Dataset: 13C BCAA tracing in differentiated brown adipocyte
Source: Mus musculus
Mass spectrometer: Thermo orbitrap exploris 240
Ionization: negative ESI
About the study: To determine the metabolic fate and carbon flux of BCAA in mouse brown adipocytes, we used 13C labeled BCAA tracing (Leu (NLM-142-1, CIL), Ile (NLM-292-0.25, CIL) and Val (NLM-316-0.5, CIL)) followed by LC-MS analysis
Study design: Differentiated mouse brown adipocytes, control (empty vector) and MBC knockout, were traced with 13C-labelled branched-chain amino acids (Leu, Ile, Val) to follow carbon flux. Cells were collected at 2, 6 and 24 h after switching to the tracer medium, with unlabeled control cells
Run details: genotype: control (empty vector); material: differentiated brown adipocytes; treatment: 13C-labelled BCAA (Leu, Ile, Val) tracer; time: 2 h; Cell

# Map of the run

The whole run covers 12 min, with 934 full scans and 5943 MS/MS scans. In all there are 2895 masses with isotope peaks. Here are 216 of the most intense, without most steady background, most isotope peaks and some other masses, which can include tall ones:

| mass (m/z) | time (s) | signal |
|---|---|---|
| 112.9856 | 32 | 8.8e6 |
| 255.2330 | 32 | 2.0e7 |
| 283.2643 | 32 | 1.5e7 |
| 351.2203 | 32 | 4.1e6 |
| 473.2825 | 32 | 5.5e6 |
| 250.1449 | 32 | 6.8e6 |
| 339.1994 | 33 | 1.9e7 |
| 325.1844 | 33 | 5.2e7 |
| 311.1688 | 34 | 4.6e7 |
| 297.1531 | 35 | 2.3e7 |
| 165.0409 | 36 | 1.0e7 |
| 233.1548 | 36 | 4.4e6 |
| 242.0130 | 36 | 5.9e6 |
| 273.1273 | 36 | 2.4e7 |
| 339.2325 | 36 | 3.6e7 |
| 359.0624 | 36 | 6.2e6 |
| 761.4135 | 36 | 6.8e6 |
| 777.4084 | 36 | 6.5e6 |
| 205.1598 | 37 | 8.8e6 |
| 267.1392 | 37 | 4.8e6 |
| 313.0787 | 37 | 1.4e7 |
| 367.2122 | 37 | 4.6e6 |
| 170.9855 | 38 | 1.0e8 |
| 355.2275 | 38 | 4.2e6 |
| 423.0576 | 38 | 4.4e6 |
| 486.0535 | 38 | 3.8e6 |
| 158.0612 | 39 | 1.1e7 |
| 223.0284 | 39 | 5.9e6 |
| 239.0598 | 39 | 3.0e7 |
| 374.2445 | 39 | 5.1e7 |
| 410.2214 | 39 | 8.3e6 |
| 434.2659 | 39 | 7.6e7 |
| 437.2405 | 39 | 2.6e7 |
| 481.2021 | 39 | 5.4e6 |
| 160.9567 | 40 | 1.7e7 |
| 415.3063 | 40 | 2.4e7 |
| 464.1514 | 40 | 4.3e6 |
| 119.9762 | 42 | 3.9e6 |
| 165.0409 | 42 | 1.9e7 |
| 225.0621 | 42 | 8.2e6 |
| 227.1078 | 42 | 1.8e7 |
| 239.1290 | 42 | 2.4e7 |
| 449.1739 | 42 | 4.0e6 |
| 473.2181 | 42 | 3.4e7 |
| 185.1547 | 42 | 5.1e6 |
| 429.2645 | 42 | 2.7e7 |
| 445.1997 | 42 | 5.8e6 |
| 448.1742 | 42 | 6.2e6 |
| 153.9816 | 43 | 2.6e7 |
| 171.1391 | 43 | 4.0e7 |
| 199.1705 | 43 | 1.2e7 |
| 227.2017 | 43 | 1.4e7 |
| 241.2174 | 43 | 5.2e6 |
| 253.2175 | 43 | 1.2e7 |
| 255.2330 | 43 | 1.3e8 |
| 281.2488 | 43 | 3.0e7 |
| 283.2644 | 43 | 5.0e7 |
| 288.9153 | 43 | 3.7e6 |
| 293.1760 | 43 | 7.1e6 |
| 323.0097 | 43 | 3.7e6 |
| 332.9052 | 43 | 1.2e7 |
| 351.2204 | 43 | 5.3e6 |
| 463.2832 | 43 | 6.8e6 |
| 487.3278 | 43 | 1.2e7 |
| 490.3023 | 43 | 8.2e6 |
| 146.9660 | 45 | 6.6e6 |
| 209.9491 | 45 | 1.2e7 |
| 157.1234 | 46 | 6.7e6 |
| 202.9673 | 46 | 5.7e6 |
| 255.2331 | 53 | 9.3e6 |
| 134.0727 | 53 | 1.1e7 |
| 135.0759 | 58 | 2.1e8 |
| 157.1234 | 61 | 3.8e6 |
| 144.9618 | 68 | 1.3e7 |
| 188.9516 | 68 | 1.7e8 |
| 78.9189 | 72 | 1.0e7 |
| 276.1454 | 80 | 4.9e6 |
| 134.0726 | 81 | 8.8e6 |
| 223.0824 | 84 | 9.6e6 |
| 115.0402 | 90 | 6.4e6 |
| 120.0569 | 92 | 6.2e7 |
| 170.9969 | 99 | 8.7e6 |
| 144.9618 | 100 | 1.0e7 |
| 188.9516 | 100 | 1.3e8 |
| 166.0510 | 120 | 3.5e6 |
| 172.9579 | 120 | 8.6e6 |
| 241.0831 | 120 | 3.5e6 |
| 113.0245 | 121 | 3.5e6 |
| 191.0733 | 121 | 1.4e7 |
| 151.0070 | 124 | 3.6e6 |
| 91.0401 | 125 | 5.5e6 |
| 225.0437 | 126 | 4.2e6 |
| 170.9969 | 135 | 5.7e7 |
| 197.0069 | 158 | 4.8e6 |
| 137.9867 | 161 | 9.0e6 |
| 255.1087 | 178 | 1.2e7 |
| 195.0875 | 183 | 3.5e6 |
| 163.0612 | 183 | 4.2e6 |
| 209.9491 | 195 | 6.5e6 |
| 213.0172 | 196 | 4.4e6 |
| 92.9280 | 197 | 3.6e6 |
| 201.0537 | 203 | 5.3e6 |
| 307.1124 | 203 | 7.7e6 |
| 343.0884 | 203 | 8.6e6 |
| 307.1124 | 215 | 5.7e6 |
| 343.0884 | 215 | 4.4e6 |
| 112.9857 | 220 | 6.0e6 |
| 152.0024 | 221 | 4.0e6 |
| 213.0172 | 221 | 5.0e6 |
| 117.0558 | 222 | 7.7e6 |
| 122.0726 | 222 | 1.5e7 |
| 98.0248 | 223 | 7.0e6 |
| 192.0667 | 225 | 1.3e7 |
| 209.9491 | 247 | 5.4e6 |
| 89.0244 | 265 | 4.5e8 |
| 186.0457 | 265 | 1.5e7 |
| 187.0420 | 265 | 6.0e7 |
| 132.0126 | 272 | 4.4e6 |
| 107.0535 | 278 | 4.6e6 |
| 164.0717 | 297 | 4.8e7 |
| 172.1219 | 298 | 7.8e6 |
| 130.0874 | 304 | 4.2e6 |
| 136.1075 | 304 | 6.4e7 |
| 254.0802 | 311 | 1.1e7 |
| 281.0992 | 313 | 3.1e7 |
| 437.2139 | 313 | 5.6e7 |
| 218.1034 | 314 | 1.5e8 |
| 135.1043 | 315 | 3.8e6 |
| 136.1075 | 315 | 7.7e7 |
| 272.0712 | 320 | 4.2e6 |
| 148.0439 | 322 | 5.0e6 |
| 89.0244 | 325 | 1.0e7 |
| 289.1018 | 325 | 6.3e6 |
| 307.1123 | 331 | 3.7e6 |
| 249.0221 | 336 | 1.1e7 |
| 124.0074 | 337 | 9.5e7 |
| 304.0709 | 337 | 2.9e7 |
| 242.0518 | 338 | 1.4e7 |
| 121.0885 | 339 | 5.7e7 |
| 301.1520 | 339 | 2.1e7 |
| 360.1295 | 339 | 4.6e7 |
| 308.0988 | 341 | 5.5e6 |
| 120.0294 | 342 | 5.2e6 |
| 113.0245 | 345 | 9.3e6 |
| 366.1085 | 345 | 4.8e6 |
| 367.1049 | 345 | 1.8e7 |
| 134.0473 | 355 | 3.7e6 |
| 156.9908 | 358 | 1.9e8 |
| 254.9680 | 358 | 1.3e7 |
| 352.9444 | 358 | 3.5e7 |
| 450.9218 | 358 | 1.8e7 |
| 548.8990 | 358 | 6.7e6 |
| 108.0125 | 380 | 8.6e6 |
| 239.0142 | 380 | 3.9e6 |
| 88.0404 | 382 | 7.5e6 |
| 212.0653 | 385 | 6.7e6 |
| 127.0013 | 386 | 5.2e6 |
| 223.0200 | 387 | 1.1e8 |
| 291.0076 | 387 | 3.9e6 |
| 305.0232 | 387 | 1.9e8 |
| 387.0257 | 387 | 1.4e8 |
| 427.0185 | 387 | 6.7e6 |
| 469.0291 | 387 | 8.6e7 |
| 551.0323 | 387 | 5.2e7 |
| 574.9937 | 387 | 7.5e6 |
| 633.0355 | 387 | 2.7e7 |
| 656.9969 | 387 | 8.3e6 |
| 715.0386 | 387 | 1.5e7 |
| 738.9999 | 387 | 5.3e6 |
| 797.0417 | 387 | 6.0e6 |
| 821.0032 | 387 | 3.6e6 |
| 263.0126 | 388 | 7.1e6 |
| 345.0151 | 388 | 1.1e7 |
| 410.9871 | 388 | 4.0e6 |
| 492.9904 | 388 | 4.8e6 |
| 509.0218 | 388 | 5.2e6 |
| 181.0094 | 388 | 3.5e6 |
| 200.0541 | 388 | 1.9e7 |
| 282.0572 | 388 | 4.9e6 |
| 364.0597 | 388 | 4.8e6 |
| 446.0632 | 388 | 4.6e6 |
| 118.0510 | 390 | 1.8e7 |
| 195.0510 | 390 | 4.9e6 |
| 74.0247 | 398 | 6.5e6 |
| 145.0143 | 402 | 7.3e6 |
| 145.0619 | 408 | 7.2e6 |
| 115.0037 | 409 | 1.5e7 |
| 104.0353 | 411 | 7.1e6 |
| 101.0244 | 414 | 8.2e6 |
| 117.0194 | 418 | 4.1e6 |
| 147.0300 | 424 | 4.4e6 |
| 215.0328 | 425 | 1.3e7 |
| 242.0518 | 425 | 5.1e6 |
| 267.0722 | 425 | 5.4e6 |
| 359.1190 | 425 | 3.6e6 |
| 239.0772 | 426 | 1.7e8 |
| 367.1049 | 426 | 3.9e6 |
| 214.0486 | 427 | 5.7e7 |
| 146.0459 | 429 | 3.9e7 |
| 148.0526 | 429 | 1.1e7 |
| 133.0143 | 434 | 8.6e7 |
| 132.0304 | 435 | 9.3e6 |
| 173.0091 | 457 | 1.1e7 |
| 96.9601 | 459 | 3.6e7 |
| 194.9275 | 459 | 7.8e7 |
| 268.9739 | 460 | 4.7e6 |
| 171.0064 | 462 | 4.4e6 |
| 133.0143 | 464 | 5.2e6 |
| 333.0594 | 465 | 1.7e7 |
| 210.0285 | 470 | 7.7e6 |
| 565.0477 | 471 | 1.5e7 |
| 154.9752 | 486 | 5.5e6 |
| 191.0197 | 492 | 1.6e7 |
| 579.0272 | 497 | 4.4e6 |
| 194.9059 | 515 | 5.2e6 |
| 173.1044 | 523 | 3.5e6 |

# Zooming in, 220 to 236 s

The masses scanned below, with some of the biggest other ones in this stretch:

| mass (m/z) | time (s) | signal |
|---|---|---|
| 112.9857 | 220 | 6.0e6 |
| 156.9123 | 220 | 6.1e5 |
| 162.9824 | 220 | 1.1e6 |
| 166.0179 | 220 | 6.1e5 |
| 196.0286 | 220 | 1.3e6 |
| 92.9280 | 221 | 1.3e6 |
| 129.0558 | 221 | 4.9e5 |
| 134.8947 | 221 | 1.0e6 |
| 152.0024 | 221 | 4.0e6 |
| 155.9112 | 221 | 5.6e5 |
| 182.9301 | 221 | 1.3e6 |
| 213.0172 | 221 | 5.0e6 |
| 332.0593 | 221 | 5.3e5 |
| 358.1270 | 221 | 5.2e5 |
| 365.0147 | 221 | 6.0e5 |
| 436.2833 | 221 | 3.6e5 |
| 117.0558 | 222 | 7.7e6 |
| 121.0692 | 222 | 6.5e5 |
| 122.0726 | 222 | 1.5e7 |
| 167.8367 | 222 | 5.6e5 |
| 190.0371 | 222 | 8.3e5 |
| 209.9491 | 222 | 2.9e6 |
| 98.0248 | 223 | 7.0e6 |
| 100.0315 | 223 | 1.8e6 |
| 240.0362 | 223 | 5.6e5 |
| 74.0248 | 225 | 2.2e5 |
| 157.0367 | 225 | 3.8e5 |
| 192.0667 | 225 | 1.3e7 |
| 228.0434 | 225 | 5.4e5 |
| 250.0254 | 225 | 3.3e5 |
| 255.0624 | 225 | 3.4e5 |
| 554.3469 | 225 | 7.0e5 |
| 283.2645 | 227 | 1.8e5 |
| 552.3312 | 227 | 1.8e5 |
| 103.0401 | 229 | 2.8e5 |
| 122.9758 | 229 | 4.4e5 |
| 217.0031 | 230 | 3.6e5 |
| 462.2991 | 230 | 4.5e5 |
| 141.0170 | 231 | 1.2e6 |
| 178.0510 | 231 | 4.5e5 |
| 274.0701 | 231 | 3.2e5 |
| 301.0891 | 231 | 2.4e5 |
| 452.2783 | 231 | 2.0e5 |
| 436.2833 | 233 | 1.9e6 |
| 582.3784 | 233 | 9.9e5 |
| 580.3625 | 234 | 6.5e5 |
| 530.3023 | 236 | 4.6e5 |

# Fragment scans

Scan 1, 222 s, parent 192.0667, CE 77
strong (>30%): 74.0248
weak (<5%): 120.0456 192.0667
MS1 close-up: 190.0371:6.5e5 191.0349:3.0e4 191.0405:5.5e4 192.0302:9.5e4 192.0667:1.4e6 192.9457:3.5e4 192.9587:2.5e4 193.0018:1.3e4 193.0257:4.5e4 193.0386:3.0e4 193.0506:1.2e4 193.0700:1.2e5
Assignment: C10H11NO3, seen as [M-H]-; assigned to Phenylacetylglycine, O=C(O)CNC(=O)Cc1ccccc1. Estimated probability 0.93.
Candidates for C10H11NO3 [M-H]-, with the chance of each:
- Phenylacetylglycine, O=C(O)CNC(=O)Cc1ccccc1, p=0.93
- none of these, p=0.07
Peaks:
- m/z 74.0248 C2H4NO2- glycinate
- m/z 192.0667 precursor

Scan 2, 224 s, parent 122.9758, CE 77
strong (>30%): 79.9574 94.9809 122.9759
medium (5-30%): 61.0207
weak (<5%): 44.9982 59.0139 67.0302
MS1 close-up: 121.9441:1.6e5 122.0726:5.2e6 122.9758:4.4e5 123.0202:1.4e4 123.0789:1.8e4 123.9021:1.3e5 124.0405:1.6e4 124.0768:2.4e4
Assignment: Likely formula C2H4O4S ([M-H]-, ion C2H3O4S-). Estimated probability 1.00. Likely class: Organic sulfonic acids and derivatives.
Candidates for C2H4O4S [M-H]-, with the chance of each:
- Sulfoacetaldehyde, O=CCS(=O)(=O)O, p=0.48
- oxirane-2-sulfonic acid, O=S(=O)(O)C1CO1, p=0.04
- none of these, p=0.48
Peaks:
- m/z 94.9809 CH3O3S- loss of CO
- m/z 122.9759 precursor

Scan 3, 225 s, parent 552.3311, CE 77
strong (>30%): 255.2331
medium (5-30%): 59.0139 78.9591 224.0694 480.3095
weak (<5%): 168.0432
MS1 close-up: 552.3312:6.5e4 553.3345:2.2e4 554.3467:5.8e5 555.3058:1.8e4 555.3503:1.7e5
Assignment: A weak lead: PC 18:0;O, C26H52NO9P, [M-H]-. Estimated probability 0.75.
Peaks:
- m/z 59.0139 C2H3O2-
- m/z 78.9591 O3P-
- m/z 224.0694 C7H15NO5P-
- m/z 255.2331 C16H31O2-
- m/z 480.3095 C23H47NO7P- loss of C3H4O2

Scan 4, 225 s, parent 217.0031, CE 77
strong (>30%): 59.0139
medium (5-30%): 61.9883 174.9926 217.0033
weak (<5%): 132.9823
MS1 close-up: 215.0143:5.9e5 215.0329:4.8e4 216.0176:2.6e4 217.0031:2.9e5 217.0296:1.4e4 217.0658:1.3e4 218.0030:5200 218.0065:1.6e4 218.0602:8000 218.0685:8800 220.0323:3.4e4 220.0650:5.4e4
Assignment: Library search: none. No confident formula. Precursor loses C2H2O to 174.9926. Small ions: 59.0139 C2H3O2-.

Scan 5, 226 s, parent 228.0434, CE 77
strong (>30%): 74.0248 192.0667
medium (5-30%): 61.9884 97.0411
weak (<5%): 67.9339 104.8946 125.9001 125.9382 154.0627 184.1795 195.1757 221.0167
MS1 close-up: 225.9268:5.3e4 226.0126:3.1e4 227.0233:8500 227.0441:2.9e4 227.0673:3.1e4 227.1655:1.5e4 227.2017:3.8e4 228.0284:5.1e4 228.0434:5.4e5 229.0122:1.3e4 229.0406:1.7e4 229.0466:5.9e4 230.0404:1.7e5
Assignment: Elutes with scan 1, and together they fit one molecule, C10H11NO3, as [M-H]- there and [M+Cl]- here. C10H11NO3, seen as [M+Cl]-; assigned to Phenylacetylglycine, O=C(O)CNC(=O)Cc1ccccc1. Estimated probability 0.95. Likely class: Carboxylic acids and derivatives.
Candidates for C10H11NO3 [M+Cl]-, with the chance of each:
- Phenylacetylglycine, O=C(O)CNC(=O)Cc1ccccc1, p=0.95
- none of these, p=0.05
Peaks:
- m/z 74.0248 C2H4NO2- glycinate
- m/z 192.0667 C10H10NO3- loss of HCl

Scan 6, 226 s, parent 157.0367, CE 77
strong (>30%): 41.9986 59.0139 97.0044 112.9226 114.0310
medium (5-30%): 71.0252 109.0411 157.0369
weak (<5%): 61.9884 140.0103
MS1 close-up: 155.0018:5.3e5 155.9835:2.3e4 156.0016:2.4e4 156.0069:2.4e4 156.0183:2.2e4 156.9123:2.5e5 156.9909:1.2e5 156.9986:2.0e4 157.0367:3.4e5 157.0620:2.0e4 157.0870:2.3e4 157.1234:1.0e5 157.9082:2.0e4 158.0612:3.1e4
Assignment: Likely Allantoin, NC(=O)NC1N=C(O)N=C1O (C4H6N4O3, [M-H]-). Estimated probability 0.71. Likely class: Azoles. The spectrum may be mixed.
Candidates for C4H6N4O3 [M-H]-, with the chance of each:
- Allantoin, NC(=O)NC1N=C(O)N=C1O, p=0.71
- (5-hydroxy-2-oxo-1H-imidazol-3-yl)urea, NC(=O)Nn1cc(O)[nH]c1=O, p=0.08
- (4-hydroxy-2-oxo-1H-imidazol-3-yl)urea, NC(=O)Nn1c(O)c[nH]c1=O, p=0.04
- 6-amino-5-hydroxyimino-1,3-diazinane-2,4-dione, NC1NC(=O)NC(=O)C1=NO, p=0.03
- none of these, p=0.14
Peaks:
- m/z 41.9986 CNO- cyanate
- m/z 59.0139 C2H3O2- loss of C2H2N4O
- m/z 71.0252 C2H3N2O- loss of C2H2N2O2
- m/z 97.0044 C3HN2O2- loss of CH4N2O
- m/z 114.0310 C3H4N3O2- loss of HNCO
- m/z 157.0369 precursor

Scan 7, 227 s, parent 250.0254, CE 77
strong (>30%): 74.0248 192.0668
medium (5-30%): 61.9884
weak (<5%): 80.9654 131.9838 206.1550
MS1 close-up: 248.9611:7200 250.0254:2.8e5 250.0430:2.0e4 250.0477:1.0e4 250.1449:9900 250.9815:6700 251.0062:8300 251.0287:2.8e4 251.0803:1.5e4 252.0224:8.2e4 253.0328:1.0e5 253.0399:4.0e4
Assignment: Composition C10H10ClNNaO3-; not identified further. This ion alone may not settle the call. Estimated probability 0.97.
Peaks:
- m/z 74.0248 C2H4NO2-
- m/z 192.0668 C10H10NO3- loss of ClNa

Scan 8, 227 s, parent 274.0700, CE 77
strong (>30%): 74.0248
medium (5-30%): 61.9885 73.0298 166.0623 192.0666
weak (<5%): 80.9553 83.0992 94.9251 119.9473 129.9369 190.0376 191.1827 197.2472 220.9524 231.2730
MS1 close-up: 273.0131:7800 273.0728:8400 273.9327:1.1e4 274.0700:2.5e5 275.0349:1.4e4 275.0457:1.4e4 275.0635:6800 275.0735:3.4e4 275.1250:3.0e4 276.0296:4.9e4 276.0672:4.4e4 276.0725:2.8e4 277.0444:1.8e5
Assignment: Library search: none. Ranked ion formulas (unconfirmed): C12H11F3NO3- 0.22; C7H17NO8P- 0.20. Small ions: 74.0248 C2H4NO2-, 73.0298 C3H5O2-.

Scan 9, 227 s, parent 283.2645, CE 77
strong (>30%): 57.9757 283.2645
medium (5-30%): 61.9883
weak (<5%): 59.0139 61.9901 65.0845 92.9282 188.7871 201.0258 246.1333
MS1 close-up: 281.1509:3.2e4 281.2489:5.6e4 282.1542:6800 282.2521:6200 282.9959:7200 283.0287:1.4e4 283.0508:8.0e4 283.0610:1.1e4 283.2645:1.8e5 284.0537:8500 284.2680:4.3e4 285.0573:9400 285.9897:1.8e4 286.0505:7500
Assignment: Composition C18H35O2-; not identified further.

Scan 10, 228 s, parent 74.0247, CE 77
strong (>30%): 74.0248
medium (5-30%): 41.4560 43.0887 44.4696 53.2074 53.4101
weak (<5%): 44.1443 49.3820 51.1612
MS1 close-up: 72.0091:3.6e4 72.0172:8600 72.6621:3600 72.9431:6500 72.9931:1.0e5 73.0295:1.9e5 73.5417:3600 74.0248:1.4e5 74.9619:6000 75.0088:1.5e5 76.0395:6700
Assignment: Composition C2H4NO2-; not identified further. This scan alone may not settle the call.

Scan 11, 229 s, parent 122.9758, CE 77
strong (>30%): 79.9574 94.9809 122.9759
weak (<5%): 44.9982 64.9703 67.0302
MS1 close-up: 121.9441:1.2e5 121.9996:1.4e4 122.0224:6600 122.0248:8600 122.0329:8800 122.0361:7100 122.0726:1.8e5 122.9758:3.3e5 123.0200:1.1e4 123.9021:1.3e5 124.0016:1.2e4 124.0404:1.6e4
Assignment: Likely formula C2H4O4S ([M-H]-, ion C2H3O4S-). Estimated probability 1.00. Likely class: Organic sulfonic acids and derivatives.
Candidates for C2H4O4S [M-H]-, with the chance of each:
- Sulfoacetaldehyde, O=CCS(=O)(=O)O, p=0.48
- oxirane-2-sulfonic acid, O=S(=O)(O)C1CO1, p=0.04
- none of these, p=0.48
Peaks:
- m/z 94.9809 CH3O3S- loss of CO
- m/z 122.9759 precursor

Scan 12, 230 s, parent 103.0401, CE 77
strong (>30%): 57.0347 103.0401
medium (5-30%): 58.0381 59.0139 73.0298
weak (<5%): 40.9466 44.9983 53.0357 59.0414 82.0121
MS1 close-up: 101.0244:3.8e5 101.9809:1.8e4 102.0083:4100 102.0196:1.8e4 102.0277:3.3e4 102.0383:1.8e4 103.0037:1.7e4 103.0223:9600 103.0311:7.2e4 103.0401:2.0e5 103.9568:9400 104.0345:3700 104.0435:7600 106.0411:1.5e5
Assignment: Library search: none. Ranked ion formulas (unconfirmed): C4H7O3- 0.93. Assuming C4H7O3-: fragment formulas: 73.0298 C3H5O2-, 59.0139 C2H3O2-, 57.0347 C3H5O-, 44.9983 CHO2-. Precursor loses CH2O to 73.0298, CH2O2 to 57.0347.

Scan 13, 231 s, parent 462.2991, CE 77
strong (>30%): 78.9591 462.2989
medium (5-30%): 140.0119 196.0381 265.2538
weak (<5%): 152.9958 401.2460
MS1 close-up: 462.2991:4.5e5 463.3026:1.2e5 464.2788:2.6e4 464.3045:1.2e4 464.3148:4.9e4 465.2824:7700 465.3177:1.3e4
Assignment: Likely formula C23H46NO6P ([M-H]-, ion C23H45NO6P-). Estimated probability 1.00. Likely class: Glycerophospholipids.
Peaks:
- m/z 78.9591 O3P-
- m/z 140.0119 C2H7NO4P-
- m/z 196.0381 C5H11NO5P-
- m/z 265.2538 C18H33O-
- m/z 462.2989 precursor

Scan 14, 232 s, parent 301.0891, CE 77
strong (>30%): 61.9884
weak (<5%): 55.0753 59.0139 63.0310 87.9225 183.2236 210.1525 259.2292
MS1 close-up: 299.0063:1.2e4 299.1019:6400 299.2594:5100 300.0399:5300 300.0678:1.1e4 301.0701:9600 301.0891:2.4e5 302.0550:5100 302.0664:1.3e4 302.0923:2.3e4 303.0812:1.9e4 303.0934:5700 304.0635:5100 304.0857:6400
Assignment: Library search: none. Ranked ion formulas (unconfirmed): C8H17N2O10- 0.66.

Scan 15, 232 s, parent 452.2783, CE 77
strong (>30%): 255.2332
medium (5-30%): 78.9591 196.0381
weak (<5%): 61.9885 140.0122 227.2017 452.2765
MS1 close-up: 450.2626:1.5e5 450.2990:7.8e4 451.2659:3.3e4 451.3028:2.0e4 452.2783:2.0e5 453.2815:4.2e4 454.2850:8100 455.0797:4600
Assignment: [M-H]- of LPE 16:0, C21H44NO7P (rule-based lipid annotation).
Peaks:
- m/z 78.9591 O3P-
- m/z 196.0381 C5H11NO5P-
- m/z 255.2332 C16H31O2-
- m/z 452.2765 precursor

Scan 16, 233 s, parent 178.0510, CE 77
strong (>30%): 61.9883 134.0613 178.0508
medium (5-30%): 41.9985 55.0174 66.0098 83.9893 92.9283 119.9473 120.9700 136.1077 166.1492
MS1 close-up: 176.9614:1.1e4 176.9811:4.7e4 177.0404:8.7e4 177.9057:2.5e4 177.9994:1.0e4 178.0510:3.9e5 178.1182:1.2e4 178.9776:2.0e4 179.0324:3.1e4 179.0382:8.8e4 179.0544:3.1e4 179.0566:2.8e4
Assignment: Composition C9H8NO3-; not identified further. Estimated probability 0.99. Likely class: Benzene and substituted derivatives.
Peaks:
- m/z 41.9985 CNO-
- m/z 134.0613 C8H8NO- loss of CO2
- m/z 178.0508 precursor

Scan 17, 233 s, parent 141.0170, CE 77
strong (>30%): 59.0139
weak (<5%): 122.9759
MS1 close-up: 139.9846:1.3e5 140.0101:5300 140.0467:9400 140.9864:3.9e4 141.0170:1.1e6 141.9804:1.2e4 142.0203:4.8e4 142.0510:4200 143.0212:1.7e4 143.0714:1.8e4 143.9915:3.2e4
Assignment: Composition C4H6NaO4-; not identified further. This ion alone may not settle the call. Estimated probability 0.90.
Peaks:
- m/z 59.0139 C2H3O2- loss of C2H3NaO2

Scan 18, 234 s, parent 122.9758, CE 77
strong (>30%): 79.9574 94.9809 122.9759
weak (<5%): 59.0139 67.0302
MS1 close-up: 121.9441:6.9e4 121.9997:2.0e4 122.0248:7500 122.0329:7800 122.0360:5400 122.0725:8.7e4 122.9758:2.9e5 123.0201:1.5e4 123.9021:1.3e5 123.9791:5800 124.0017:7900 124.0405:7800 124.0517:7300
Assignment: Likely formula C2H4O4S ([M-H]-, ion C2H3O4S-). Estimated probability 1.00. Likely class: Organic sulfonic acids and derivatives.
Candidates for C2H4O4S [M-H]-, with the chance of each:
- Sulfoacetaldehyde, O=CCS(=O)(=O)O, p=0.48
- oxirane-2-sulfonic acid, O=S(=O)(O)C1CO1, p=0.04
- none of these, p=0.48
Peaks:
- m/z 94.9809 CH3O3S- loss of CO
- m/z 122.9759 precursor

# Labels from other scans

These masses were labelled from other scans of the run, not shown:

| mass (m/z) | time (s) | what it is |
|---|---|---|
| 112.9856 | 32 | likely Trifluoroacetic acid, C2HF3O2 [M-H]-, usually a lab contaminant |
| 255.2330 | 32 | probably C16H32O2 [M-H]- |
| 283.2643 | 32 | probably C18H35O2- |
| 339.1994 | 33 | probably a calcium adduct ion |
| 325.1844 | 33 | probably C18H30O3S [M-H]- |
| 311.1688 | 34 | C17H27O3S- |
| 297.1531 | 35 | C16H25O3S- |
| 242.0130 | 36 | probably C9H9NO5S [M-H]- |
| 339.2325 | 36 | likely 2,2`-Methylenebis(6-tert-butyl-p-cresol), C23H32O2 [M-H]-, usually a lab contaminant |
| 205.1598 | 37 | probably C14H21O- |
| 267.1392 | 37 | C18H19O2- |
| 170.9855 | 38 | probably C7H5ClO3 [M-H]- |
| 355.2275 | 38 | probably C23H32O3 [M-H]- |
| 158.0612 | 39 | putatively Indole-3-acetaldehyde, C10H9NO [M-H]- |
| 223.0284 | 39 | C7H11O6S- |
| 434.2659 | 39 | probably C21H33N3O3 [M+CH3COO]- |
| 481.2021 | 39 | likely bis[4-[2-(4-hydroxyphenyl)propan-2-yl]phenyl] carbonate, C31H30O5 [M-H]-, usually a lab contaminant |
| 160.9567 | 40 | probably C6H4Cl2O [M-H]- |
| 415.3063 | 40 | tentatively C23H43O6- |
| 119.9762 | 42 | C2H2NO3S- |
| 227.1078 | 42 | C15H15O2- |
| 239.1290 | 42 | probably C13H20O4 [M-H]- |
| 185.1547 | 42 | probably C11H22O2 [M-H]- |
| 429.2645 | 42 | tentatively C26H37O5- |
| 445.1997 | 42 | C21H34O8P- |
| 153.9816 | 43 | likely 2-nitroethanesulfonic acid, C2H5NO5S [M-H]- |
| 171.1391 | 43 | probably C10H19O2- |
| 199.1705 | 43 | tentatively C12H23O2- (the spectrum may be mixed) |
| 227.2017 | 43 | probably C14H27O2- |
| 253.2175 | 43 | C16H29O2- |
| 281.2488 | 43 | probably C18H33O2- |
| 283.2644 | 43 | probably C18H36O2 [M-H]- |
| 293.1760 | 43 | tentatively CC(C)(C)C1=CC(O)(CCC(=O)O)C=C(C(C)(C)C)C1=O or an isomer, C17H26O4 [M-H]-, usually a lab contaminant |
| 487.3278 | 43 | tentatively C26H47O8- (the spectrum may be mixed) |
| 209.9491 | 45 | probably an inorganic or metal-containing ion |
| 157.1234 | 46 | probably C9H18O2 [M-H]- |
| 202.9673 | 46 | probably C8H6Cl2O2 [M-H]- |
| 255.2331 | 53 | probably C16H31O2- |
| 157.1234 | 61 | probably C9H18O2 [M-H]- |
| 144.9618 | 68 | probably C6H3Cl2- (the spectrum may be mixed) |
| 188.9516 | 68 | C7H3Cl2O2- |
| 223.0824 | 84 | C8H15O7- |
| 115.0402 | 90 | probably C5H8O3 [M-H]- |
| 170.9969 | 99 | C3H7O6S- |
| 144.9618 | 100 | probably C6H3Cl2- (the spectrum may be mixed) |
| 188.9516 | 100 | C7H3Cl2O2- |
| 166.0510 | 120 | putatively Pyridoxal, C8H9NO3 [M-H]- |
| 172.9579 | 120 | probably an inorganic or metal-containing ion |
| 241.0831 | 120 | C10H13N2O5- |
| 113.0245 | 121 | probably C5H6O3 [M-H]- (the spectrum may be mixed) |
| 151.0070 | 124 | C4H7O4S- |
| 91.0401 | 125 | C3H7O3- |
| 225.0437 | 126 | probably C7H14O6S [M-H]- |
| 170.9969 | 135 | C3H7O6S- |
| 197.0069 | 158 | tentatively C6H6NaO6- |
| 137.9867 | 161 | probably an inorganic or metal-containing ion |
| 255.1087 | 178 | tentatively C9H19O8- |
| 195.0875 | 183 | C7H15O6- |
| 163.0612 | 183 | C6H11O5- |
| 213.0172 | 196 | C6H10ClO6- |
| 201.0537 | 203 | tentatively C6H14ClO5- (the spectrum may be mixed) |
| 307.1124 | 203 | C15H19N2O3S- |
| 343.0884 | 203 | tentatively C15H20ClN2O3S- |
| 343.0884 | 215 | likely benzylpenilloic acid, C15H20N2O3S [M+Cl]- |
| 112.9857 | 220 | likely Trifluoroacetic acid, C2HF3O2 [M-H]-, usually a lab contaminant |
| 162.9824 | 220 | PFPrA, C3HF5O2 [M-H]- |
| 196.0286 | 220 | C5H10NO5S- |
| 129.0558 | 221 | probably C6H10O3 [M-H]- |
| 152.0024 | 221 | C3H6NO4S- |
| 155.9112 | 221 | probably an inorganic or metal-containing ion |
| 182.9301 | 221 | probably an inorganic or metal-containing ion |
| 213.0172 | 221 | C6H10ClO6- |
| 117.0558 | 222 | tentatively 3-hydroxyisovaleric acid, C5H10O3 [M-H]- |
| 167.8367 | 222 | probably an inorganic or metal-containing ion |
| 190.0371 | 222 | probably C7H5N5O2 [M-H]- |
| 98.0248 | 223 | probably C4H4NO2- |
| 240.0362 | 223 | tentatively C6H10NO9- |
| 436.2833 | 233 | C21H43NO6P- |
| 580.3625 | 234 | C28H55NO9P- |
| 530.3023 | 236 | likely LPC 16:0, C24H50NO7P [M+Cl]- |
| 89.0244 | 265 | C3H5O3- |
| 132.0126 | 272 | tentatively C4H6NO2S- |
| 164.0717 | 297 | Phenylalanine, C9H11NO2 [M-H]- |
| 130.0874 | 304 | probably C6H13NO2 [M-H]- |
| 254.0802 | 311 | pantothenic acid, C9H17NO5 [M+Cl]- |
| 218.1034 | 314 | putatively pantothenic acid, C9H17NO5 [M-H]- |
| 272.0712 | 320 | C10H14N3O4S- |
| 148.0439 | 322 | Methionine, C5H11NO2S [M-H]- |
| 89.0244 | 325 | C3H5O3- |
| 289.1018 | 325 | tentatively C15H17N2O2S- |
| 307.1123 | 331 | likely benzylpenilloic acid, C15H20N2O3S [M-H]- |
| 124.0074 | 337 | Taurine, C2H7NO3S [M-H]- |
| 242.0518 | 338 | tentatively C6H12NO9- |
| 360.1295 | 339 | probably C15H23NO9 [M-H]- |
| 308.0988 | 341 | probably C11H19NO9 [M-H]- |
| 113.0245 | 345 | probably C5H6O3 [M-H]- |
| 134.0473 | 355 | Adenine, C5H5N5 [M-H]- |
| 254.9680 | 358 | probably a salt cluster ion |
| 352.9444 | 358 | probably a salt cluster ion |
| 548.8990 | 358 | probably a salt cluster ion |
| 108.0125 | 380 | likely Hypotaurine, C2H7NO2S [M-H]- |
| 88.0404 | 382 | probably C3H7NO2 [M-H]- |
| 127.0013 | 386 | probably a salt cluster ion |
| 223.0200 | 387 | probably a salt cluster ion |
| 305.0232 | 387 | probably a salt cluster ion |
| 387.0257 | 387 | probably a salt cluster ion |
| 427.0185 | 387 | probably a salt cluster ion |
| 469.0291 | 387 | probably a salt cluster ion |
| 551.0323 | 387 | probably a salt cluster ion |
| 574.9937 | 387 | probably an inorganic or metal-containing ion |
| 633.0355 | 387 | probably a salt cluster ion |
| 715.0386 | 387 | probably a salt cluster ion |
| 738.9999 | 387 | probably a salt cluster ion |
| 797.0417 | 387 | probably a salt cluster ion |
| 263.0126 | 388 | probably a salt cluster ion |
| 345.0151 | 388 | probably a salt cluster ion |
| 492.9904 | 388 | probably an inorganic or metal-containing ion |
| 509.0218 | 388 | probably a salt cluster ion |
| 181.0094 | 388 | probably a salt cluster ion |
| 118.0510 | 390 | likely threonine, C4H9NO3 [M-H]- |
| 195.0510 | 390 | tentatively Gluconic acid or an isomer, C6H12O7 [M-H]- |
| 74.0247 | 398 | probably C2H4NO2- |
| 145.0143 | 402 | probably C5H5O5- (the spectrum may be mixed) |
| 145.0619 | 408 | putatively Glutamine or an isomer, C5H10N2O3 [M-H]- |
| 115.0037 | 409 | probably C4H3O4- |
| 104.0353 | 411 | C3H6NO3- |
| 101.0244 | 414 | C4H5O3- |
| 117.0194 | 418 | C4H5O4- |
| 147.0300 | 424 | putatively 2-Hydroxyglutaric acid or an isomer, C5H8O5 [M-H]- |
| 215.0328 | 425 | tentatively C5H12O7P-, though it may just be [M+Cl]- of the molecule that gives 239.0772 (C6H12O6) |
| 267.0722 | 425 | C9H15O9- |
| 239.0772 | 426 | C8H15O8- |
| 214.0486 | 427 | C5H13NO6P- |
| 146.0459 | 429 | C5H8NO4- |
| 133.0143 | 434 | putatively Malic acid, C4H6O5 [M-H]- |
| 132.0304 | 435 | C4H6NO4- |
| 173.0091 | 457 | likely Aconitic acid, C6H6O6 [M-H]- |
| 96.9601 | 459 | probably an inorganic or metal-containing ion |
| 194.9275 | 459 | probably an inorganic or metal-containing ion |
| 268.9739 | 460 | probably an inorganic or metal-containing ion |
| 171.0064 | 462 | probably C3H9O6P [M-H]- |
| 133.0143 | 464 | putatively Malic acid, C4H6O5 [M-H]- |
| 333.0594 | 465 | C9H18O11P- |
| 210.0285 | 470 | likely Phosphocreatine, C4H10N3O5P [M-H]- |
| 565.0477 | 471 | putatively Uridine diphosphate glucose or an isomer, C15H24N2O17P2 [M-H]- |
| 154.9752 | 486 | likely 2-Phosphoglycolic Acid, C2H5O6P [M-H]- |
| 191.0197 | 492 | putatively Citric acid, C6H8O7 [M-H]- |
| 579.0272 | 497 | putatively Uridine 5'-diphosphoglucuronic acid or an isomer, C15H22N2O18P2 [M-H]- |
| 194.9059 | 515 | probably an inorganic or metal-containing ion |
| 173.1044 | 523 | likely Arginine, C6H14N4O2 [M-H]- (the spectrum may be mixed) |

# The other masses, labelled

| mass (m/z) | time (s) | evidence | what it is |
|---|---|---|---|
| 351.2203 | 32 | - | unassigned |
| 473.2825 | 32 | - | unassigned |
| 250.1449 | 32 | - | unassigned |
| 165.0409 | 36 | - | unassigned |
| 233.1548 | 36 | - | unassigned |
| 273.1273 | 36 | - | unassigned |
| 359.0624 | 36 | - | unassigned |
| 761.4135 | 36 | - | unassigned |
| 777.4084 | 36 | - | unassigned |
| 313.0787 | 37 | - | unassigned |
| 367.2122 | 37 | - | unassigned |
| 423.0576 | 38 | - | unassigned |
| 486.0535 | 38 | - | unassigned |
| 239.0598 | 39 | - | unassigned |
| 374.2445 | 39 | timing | probably [M-H]- of the molecule that gives 434.2659 (C21H33N3O3) |
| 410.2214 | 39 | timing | probably [M+Cl]- of the molecule that gives 434.2659 (C21H33N3O3) |
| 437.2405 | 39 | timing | probably [M+NO3]- of the molecule that gives 434.2659 (C21H33N3O3) |
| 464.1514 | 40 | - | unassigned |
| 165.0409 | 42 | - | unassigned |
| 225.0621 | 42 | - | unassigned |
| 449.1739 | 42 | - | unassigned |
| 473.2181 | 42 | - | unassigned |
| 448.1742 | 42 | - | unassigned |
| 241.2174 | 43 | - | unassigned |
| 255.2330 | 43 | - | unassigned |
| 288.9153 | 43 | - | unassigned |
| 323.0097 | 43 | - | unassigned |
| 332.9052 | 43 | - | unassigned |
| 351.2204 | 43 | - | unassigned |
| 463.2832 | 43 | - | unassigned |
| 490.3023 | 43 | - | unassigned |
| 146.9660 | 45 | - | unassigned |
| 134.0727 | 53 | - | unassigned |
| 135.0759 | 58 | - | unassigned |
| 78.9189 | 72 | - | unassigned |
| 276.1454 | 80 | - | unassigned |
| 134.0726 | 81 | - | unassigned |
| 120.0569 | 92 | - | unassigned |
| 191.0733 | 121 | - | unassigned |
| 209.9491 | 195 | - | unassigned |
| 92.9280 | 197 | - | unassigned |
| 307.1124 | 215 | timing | probably [M-H]- of the molecule that gives 343.0884 (likely benzylpenilloic acid) |
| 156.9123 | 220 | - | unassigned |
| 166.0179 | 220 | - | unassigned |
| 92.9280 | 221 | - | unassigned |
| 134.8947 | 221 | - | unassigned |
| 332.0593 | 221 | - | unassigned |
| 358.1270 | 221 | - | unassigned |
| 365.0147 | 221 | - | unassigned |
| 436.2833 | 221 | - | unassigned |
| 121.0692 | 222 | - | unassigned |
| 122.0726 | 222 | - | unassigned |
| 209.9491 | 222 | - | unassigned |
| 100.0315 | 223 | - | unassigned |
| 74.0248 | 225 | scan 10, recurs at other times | probably C2H4NO2- (perhaps background, or a peak's tail) |
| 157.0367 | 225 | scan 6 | likely Allantoin, C4H6N4O3 [M-H]- (the spectrum may be mixed) |
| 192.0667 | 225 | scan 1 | Phenylacetylglycine, C10H11NO3 [M-H]- |
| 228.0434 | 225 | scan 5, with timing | probably [M+Cl]- of the molecule that gives 192.0667 (Phenylacetylglycine) |
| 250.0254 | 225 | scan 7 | probably C10H10ClNNaO3- |
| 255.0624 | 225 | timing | probably [M+NO3]- of the molecule that gives 192.0667 (Phenylacetylglycine) |
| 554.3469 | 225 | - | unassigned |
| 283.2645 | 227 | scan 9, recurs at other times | probably C18H35O2- (perhaps background, or a peak's tail) |
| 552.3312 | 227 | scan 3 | tentatively PC 18:0;O, C26H52NO9P [M-H]- |
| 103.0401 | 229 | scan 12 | unassigned |
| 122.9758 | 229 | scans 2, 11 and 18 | probably C2H4O4S [M-H]- |
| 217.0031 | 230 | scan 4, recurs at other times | unassigned (perhaps background, or a peak's tail) |
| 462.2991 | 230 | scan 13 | probably C23H46NO6P [M-H]- |
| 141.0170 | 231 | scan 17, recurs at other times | probably C4H6NaO4- (perhaps background, or a peak's tail) |
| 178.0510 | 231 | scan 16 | C9H8NO3- |
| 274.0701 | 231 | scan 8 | unassigned |
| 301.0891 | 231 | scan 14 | unassigned |
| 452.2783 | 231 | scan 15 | LPE 16:0, C21H44NO7P [M-H]- |
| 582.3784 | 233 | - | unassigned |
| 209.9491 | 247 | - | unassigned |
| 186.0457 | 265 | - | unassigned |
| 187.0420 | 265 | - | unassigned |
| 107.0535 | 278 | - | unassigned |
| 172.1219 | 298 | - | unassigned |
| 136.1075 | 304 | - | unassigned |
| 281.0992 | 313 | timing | probably [M+NO3]- of the molecule that gives 218.1034 (putatively pantothenic acid) |
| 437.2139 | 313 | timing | probably [2M-H]- of the molecule that gives 218.1034 (putatively pantothenic acid) |
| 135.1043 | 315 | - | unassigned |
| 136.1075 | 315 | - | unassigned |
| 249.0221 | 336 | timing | probably [2M-H]- of the molecule that gives 124.0074 (Taurine) |
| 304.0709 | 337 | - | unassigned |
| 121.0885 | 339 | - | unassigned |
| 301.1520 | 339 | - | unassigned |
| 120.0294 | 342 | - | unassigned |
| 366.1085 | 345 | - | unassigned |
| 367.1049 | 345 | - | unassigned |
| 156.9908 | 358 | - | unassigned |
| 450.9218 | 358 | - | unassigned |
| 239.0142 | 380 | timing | probably [2M+Na-2H]- of the molecule that gives 108.0125 (likely Hypotaurine) |
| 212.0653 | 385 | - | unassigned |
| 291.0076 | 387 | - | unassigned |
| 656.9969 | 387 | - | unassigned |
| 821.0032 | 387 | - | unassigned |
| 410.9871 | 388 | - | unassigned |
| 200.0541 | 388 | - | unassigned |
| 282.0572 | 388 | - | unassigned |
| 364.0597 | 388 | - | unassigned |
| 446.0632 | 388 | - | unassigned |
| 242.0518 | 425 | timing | probably [M+NO3]- of the molecule that gives 239.0772 (C6H12O6) |
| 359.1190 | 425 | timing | probably [2M-H]- of the molecule that gives 239.0772 (C6H12O6) |
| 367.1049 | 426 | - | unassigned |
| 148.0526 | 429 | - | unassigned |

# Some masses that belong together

- At 39 s, 4 masses probably come from one molecule, C21H33N3O3: 434.2659 [M+CH3COO]-, 374.2445 [M-H]-, 410.2214 [M+Cl]- and 437.2405 [M+NO3]-.
- At 215 s, 2 masses probably come from one molecule, likely benzylpenilloic acid (C15H20N2O3S): 343.0884 [M+Cl]- and 307.1124 [M-H]-.
- At 225 s, 3 masses probably come from one molecule, Phenylacetylglycine (C10H11NO3): 192.0667 [M-H]-, 228.0434 [M+Cl]- and 255.0624 [M+NO3]-.
- At 314 s, 3 masses probably come from one molecule, putatively pantothenic acid (C9H17NO5): 218.1034 [M-H]-, 281.0992 [M+NO3]- and 437.2139 [2M-H]-.
- At 337 s, 2 masses probably come from one molecule, Taurine (C2H7NO3S): 124.0074 [M-H]- and 249.0221 [2M-H]-.
- At 380 s, 2 masses probably come from one molecule, likely Hypotaurine (C2H7NO2S): 108.0125 [M-H]- and 239.0142 [2M+Na-2H]-.
- At 426 s, 3 masses probably come from one molecule, C6H12O6: 239.0772 [M+CH3COO]-, 242.0518 [M+NO3]- and 359.1190 [2M-H]-.